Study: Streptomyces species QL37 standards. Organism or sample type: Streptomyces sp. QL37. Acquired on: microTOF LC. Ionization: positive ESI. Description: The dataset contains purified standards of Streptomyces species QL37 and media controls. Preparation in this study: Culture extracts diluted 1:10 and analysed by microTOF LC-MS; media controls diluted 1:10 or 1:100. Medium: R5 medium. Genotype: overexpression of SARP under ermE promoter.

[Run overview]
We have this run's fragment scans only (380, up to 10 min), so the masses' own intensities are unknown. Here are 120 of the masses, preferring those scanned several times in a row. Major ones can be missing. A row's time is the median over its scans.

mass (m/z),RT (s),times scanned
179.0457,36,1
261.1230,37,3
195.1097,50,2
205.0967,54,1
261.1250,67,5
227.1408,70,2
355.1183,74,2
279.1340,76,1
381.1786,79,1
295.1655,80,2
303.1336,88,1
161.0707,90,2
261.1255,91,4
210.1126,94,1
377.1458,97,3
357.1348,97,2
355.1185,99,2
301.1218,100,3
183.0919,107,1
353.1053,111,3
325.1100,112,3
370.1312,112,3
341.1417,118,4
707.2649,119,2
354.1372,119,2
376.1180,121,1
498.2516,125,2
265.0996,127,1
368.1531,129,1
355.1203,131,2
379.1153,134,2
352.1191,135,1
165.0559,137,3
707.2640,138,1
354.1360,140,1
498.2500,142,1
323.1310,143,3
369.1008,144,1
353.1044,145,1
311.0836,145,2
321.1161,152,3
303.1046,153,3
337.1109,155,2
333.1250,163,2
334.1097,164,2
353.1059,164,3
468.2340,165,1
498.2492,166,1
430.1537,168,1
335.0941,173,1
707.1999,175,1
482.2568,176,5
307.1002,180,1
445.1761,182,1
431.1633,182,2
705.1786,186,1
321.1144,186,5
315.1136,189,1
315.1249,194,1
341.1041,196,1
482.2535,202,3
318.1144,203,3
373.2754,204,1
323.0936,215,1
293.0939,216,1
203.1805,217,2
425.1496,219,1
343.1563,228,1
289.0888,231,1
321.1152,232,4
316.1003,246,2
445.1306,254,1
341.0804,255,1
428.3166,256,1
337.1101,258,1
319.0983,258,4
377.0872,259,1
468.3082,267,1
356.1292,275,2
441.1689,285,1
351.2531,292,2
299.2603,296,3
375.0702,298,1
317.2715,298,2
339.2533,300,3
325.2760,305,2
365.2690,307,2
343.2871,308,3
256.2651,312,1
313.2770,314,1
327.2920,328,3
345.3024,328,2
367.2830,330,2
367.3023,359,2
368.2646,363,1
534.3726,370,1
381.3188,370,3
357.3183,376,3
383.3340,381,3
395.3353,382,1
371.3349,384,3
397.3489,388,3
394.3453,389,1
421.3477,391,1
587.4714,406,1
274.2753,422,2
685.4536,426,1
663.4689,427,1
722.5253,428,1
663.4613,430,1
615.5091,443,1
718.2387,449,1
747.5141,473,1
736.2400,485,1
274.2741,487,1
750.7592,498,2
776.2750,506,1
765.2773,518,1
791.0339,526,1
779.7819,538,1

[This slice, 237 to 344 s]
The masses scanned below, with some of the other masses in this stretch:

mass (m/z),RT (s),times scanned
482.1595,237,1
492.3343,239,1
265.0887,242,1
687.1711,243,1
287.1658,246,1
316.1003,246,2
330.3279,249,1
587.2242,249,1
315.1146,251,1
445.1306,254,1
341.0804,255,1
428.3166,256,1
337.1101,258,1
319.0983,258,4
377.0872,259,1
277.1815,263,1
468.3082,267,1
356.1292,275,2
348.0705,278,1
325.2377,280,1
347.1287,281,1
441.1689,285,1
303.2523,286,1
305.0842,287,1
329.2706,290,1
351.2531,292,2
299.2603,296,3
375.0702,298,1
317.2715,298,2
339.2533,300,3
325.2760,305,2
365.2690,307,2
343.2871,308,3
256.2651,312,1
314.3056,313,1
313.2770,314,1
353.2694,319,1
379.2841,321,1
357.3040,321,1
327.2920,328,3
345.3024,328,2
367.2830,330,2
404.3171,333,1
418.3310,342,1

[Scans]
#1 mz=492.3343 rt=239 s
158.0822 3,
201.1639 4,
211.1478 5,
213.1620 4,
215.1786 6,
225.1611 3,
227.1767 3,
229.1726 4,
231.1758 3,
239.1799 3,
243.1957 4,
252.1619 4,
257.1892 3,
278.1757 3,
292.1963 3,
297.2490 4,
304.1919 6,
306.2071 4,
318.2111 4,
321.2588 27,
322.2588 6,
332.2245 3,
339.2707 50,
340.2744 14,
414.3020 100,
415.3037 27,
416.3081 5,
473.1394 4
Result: Likely formula C28H45NO6 ([M+H]+, ion C28H46NO6+). Class: Steroids and steroid derivatives.
Peak formulas, by exact mass:
- m/z 414.3020 C26H40NO3+ (loss of C2H6O3)
- m/z 339.2707 C24H35O+
- m/z 322.2588 C16H36NO5+
- m/z 304.1919 C18H26NO3+
- m/z 243.1957 C14H27O3+
- m/z 215.1786 C16H23+
- m/z 211.1478 C16H19+
Structure candidates for C28H45NO6 [M+H]+, most likely first:
- 0.08 CC(=O)OC1CCC2(C)C(C1)CC(O)C1C2CCC2(C)C(C(C)CCC(=O)NCC(=O)O)CCC12 (in silico)
- 0.03 CC(=O)OC1CCC2(C)C(CCC3C2CC(O)C2(C)C(C(C)CCC(=O)NCC(=O)O)CCC32)C1 (in silico)
- 0.89 something else

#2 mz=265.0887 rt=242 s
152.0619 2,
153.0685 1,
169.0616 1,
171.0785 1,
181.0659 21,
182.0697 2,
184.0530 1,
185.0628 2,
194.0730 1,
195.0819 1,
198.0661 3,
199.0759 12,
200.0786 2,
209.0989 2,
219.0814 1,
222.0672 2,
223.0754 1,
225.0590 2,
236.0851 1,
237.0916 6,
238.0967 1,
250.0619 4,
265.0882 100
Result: Probably not a sample metabolite as such: calcium adduct ion, CaC11H17N2O3+.

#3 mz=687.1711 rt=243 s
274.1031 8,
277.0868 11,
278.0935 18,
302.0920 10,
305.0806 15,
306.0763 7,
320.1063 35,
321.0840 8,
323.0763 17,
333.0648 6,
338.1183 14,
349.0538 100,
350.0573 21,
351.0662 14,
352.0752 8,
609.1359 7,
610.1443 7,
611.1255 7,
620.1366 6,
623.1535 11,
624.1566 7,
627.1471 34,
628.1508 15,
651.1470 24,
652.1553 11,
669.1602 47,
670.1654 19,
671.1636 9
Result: Likely formula C40H30O9S ([M+H]+, ion C40H31O9S+).
Peak formulas, by exact mass:
- m/z 669.1602 C40H29O8S+ (loss of H2O)
- m/z 651.1470 C40H27O7S+ (loss of 2 H2O)
- m/z 627.1471 C38H27O7S+ (loss of C2H4O2)
- m/z 623.1535 C39H27O6S+ (loss of CH2O2 + H2O)
- m/z 609.1359 C38H25O6S+ (loss of C2H6O3)
- m/z 333.0648 C13H17O8S+

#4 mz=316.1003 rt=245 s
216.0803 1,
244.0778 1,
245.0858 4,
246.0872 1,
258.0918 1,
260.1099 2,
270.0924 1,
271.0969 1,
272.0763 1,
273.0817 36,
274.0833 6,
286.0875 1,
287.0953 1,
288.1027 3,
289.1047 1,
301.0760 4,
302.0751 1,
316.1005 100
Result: Tentative formulas, best first: C17H15FNO4+ 0.46.

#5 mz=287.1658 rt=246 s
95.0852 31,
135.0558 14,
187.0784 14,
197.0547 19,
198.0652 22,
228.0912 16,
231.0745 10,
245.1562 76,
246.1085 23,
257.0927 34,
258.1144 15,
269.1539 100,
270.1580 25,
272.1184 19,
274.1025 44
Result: Tentative composition C18H23O3+.
Peak formulas, by exact mass:
- m/z 269.1539 C18H21O2+ (loss of H2O)
- m/z 245.1562 C16H21O2+ (loss of C2H2O)
- m/z 95.0852 C7H11+

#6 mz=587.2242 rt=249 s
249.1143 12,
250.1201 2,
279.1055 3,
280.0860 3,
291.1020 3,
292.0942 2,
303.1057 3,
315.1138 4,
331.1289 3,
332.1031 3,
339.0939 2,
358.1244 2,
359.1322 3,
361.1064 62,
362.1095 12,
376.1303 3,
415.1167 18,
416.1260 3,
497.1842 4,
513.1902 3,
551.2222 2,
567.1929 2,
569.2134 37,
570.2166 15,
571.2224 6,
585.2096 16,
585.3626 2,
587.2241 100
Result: Precursor loses H2O to 569.2134. Tentative formulas, best first: C29H35N2O11+ 0.19.

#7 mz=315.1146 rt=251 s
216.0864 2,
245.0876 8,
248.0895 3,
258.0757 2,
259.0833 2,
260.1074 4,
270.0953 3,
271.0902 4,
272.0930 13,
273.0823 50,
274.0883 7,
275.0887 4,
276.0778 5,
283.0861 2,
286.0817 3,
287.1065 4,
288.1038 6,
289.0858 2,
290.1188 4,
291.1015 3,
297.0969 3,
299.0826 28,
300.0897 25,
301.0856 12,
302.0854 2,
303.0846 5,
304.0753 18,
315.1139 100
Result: Tentative composition C20H15N2O2+.

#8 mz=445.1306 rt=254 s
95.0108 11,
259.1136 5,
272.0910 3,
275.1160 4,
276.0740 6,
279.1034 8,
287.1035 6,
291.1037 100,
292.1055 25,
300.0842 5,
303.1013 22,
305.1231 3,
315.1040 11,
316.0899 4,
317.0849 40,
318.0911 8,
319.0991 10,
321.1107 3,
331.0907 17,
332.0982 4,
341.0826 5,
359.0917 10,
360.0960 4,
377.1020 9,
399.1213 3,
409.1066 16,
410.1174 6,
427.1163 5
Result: Tentative composition C24H22NaO7+. This ion alone may not settle the call.
Peak formulas, by exact mass:
- m/z 427.1163 C24H20NaO6+ (loss of H2O)
- m/z 341.0826 C22H13O4+
- m/z 331.0907 C19H16NaO4+
- m/z 319.0991 C20H15O4+
- m/z 315.1040 C21H15O3+
- m/z 291.1037 C19H15O3+
- m/z 279.1034 C18H15O3+
- m/z 259.1136 C19H15O+
- m/z 95.0108 C3H4NaO2+

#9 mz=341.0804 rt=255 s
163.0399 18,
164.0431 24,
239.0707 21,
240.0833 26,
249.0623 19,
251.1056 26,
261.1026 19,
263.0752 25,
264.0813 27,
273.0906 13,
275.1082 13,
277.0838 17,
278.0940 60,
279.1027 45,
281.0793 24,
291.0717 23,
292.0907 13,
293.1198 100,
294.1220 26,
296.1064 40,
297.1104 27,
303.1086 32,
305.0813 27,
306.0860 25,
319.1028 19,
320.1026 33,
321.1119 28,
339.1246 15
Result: Composition C20H14NaO4+; not identified further. This ion alone may not settle the call. Some main peaks are unassigned, so the spectrum may be mixed.

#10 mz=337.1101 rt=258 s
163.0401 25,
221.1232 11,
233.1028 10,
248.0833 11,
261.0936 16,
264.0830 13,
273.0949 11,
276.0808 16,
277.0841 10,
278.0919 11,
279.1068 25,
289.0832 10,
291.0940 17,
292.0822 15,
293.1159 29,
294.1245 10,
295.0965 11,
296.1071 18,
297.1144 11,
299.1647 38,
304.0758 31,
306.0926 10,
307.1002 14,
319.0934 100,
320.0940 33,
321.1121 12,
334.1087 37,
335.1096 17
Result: Likely formula C20H16O5 ([M+H]+, ion C20H17O5+).
Peak formulas, by exact mass:
- m/z 319.0934 C20H15O4+ (loss of H2O)
- m/z 295.0965 C18H15O4+ (loss of C2H2O)
- m/z 293.1159 C19H17O3+ (loss of CO2)
- m/z 289.0832 C19H13O3+ (loss of CH4O2)
- m/z 277.0841 C18H13O3+ (loss of C2H4O2)
- m/z 261.0936 C18H13O2+ (loss of C2H4O3)
- m/z 163.0401 C9H7O3+

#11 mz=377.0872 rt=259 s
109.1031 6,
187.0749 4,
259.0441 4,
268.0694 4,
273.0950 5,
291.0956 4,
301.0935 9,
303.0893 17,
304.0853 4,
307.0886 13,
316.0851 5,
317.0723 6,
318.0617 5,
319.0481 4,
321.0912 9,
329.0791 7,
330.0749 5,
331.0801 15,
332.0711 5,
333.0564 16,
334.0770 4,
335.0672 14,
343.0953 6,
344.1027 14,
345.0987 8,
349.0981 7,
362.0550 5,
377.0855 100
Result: Precursor loses H2S to 343.0953, HNCO to 334.0770, CH2O2 to 331.0801, CH4S to 329.0791.

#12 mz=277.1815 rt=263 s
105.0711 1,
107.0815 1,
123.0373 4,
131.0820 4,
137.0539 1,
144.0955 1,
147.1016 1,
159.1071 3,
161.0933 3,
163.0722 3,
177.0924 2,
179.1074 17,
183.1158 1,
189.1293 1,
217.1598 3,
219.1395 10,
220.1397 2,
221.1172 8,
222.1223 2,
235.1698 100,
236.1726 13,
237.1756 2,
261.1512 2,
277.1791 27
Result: Likely formula C17H24O3 ([M+H]+, ion C17H25O3+).
Peak formulas, by exact mass:
- m/z 277.1791 C17H25O3+ (precursor)
- m/z 235.1698 C15H23O2+ (loss of C2H2O)
- m/z 221.1172 C13H17O3+ (loss of C4H8)
- m/z 219.1395 C14H19O2+ (loss of C3H6O)
- m/z 179.1074 C11H15O2+ (loss of C6H10O)
Structure candidates for C17H24O3 [M+H]+, most likely first:
- 0.09 (3,6-ditert-butyl-2-formylphenyl) acetate, CC(=O)Oc1c(C(C)(C)C)ccc(C(C)(C)C)c1C=O
- 0.04 (2,6-ditert-butyl-4-formylphenyl) acetate, CC(=O)Oc1c(C(C)(C)C)cc(C=O)cc1C(C)(C)C
- 0.03 CC(=O)OC=C1C=C(C(C)(C)C)C(=O)C(C(C)(C)C)=C1
- 0.84 something else

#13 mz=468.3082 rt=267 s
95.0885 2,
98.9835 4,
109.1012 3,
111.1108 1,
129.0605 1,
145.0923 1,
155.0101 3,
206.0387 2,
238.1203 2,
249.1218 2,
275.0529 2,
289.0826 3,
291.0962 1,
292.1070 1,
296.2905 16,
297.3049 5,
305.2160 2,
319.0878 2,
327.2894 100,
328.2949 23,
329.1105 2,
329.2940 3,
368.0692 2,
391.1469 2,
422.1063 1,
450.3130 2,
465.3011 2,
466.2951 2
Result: lysophosphatidylethanolamine; LPE 17:0; C22H46NO7P; [M+H]+.
Peak formulas, by exact mass:
- m/z 327.2894 C20H39O3+

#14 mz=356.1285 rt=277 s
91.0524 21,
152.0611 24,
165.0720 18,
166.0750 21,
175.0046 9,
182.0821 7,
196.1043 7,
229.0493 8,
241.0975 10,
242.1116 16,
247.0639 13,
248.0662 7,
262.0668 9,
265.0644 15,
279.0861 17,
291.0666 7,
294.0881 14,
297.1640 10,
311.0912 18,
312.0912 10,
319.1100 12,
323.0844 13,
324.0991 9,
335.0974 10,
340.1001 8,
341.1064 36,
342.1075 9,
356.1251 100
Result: Precursor loses CH4O to 324.0991, C3H9NO2 to 265.0644. Tentative formulas, best first: C15H22N3O5S+ 0.42.

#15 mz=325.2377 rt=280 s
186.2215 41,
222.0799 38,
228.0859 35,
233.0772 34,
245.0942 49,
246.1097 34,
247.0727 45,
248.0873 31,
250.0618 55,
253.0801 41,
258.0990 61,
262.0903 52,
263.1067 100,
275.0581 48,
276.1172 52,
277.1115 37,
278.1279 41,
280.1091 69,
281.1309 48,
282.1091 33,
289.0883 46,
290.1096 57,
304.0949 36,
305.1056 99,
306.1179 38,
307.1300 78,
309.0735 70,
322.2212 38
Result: Tentative composition C17H34NaO4+. This ion alone may not settle the call. Some main peaks are unassigned, so the spectrum may be mixed.

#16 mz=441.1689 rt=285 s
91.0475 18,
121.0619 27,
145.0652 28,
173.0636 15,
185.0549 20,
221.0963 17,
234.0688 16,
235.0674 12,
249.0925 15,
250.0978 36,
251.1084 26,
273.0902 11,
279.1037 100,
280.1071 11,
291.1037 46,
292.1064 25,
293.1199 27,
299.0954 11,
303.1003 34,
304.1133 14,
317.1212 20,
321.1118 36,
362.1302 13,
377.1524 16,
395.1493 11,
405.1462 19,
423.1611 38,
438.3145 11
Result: Precursor loses 2 H2O to 405.1462, CH2O2 + H2O to 377.1524.

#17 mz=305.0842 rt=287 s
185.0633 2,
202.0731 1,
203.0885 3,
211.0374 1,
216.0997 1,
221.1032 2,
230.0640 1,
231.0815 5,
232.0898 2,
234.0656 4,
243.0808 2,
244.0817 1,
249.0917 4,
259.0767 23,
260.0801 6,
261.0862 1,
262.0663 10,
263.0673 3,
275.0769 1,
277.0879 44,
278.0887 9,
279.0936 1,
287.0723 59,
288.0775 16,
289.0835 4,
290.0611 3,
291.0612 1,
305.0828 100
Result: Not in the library, but it fragments like Tetrangomycin (CC1(O)CC(=O)c2c(ccc3c2C(=O)c2cccc(O)c2C3=O)C1) offset by -18.0106 = -H2O. 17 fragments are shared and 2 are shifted. That gives C19H13O4+. Probably water lost: an anhydro form, or an in-source dehydration ion of the same compound; the site is not known. The scaffold is a hypothesis.
Peak formulas, by exact mass:
- m/z 305.0828 C19H13O4+ (precursor)
- m/z 287.0723 C19H11O3+ (loss of H2O)
- m/z 277.0879 C18H13O3+ (loss of CO)
- m/z 259.0767 C18H11O2+ (loss of CH2O2)
- m/z 249.0917 C17H13O2+ (loss of C2O2)
- m/z 231.0815 C17H11O+ (loss of C2H2O3)

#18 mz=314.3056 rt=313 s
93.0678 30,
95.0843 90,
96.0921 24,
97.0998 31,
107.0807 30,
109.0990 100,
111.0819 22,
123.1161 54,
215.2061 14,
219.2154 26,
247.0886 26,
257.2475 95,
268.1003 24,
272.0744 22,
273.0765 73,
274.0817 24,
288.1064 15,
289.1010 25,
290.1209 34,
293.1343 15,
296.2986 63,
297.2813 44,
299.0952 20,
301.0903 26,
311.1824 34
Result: Tentative composition C19H40NO2+.

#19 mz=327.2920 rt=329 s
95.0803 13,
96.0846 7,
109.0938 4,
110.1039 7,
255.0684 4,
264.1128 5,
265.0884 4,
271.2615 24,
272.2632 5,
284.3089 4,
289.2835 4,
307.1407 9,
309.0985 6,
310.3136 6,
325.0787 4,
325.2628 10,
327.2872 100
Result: Tentative composition C20H39O3+. This ion alone may not settle the call.

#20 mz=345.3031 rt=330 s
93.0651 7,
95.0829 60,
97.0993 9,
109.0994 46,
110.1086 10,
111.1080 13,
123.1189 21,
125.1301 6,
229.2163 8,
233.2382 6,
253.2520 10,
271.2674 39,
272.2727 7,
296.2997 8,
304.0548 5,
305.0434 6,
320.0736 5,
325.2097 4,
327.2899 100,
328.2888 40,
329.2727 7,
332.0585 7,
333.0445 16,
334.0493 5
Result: Probably MG 17:0, C20H40O4, as [M+H]+. Some main peaks are unassigned, so the spectrum may be mixed.

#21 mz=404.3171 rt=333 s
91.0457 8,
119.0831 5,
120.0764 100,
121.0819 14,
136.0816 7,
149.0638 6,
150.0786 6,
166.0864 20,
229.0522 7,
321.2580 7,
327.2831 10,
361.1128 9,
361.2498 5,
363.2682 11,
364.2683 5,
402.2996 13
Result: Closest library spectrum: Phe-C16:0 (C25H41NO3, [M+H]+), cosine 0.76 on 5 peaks; too weak to name it.

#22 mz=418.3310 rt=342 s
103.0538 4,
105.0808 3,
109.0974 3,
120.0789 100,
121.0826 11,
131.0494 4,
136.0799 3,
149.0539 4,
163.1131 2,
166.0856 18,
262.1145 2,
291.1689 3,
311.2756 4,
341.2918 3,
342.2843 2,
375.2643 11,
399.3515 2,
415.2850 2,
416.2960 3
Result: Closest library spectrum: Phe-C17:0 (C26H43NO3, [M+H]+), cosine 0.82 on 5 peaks; too weak to name it.

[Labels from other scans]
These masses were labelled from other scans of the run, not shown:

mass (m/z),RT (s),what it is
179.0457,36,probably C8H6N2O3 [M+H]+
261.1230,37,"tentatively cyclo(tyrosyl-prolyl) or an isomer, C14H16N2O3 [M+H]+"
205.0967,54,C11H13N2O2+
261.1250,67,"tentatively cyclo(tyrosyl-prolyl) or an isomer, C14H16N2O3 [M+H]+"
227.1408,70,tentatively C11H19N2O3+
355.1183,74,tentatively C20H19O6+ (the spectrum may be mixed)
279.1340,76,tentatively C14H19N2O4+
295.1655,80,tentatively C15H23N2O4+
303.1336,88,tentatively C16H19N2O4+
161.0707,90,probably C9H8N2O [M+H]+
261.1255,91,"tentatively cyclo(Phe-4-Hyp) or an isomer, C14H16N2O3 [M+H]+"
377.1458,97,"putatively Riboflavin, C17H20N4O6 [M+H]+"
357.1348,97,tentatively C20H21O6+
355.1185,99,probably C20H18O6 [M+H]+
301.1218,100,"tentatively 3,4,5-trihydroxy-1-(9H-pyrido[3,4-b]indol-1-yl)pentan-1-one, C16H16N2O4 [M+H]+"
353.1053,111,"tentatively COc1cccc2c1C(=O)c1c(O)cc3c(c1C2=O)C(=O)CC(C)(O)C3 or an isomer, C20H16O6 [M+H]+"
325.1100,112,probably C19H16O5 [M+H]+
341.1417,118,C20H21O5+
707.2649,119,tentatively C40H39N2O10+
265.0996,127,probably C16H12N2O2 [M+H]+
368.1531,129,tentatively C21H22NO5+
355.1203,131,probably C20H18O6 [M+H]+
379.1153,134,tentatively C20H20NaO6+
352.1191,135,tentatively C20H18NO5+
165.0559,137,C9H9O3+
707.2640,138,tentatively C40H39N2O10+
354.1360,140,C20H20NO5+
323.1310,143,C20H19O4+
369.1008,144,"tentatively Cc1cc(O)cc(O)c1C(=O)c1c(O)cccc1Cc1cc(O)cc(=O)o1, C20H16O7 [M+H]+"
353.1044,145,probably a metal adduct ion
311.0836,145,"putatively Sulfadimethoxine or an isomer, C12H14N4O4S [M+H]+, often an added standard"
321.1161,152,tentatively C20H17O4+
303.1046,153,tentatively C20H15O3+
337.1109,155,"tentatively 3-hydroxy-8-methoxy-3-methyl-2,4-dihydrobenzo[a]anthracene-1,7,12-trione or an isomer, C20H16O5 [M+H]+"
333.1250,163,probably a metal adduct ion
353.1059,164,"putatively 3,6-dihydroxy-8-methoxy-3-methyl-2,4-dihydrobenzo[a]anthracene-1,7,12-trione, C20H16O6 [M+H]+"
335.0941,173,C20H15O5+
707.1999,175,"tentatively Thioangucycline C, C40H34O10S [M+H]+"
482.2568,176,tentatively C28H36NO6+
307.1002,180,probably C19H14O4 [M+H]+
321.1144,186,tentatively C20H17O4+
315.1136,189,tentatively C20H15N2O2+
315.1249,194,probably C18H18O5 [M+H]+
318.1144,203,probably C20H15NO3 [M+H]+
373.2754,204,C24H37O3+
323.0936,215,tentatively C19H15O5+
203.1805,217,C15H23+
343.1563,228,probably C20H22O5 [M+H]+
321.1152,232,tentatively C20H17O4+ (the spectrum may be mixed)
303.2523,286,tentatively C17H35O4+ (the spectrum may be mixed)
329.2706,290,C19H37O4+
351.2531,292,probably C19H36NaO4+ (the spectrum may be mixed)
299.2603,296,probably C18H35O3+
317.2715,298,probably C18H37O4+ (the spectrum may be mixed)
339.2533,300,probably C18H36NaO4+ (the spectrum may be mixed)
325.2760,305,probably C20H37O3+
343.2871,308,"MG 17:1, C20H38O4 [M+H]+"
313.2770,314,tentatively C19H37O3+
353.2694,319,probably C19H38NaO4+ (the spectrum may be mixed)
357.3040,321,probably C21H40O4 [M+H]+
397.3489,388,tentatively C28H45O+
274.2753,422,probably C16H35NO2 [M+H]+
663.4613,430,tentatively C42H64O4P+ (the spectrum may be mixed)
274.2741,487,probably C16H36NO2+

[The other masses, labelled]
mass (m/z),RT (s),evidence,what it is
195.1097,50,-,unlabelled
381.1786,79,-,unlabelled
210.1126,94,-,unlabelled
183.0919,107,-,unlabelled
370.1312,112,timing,probably [M+NH4]+ of the molecule that gives 353.1053 (C20H16O6)
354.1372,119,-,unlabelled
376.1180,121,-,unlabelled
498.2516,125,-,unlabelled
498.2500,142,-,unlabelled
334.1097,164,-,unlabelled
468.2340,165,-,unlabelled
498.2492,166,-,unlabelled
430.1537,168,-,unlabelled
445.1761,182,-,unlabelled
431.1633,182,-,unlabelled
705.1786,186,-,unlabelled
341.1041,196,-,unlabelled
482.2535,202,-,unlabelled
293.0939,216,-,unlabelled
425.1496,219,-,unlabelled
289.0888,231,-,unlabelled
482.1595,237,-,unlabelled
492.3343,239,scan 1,probably C28H45NO6 [M+H]+
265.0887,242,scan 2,probably a calcium adduct ion
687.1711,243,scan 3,probably C40H30O9S [M+H]+
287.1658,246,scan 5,tentatively C18H23O3+
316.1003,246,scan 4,unlabelled
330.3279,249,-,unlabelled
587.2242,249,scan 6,unlabelled
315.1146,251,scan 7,tentatively C20H15N2O2+
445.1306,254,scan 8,tentatively C24H22NaO7+
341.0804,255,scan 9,probably C20H14NaO4+ (the spectrum may be mixed)
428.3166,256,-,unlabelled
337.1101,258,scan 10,probably C20H16O5 [M+H]+
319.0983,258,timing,probably [M+H-H2O]+ of the molecule that gives 337.1101 (C20H16O5)
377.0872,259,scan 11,unlabelled
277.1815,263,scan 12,probably C17H24O3 [M+H]+
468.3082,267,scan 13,"LPE 17:0, C22H46NO7P [M+H]+"
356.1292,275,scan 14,unlabelled
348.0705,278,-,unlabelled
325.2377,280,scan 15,tentatively C17H34NaO4+ (the spectrum may be mixed)
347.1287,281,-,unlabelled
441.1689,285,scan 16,unlabelled
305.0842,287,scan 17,C19H13O4+
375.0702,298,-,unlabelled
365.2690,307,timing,probably [M+Na]+ of the molecule that gives 343.2871 (MG 17:1)
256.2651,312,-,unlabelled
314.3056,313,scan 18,tentatively C19H40NO2+
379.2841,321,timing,probably [M+Na]+ of the molecule that gives 357.3040 (C21H40O4)
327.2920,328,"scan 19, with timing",probably [M+H-H2O]+ of the molecule that gives 345.3024 (likely MG 17:0)
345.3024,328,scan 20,"likely MG 17:0, C20H40O4 [M+H]+ (the spectrum may be mixed)"
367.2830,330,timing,probably [M+Na]+ of the molecule that gives 345.3024 (likely MG 17:0)
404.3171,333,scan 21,unlabelled
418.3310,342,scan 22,unlabelled
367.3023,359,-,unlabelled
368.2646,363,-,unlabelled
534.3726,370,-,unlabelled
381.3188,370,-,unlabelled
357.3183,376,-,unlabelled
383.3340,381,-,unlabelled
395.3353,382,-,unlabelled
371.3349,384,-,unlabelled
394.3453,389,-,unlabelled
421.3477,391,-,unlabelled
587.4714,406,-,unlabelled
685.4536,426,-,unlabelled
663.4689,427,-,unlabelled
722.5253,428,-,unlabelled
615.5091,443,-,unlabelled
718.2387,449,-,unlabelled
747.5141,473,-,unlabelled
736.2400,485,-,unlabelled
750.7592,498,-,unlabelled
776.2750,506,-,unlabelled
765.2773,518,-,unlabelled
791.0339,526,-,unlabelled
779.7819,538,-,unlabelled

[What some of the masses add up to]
- At 111 s, 2 masses probably come from one molecule, tentatively COc1cccc2c1C(=O)c1c(O)cc3c(c1C2=O)C(=O)CC(C)(O)C3 or an isomer (C20H16O6): 353.1053 [M+H]+ and 370.1312 [M+NH4]+.
- At 258 s, 2 masses probably come from one molecule, C20H16O5: 337.1101 [M+H]+ and 319.0983 [M+H-H2O]+.
- At 308 s, 2 masses probably come from one molecule, MG 17:1 (C20H38O4): 343.2871 [M+H]+ and 365.2690 [M+Na]+.
- At 321 s, 2 masses probably come from one molecule, C21H40O4: 357.3040 [M+H]+ and 379.2841 [M+Na]+.
- At 328 s, 3 masses probably come from one molecule, likely MG 17:0 (C20H40O4): 345.3024 [M+H]+, 367.2830 [M+Na]+ and 327.2920 [M+H-H2O]+.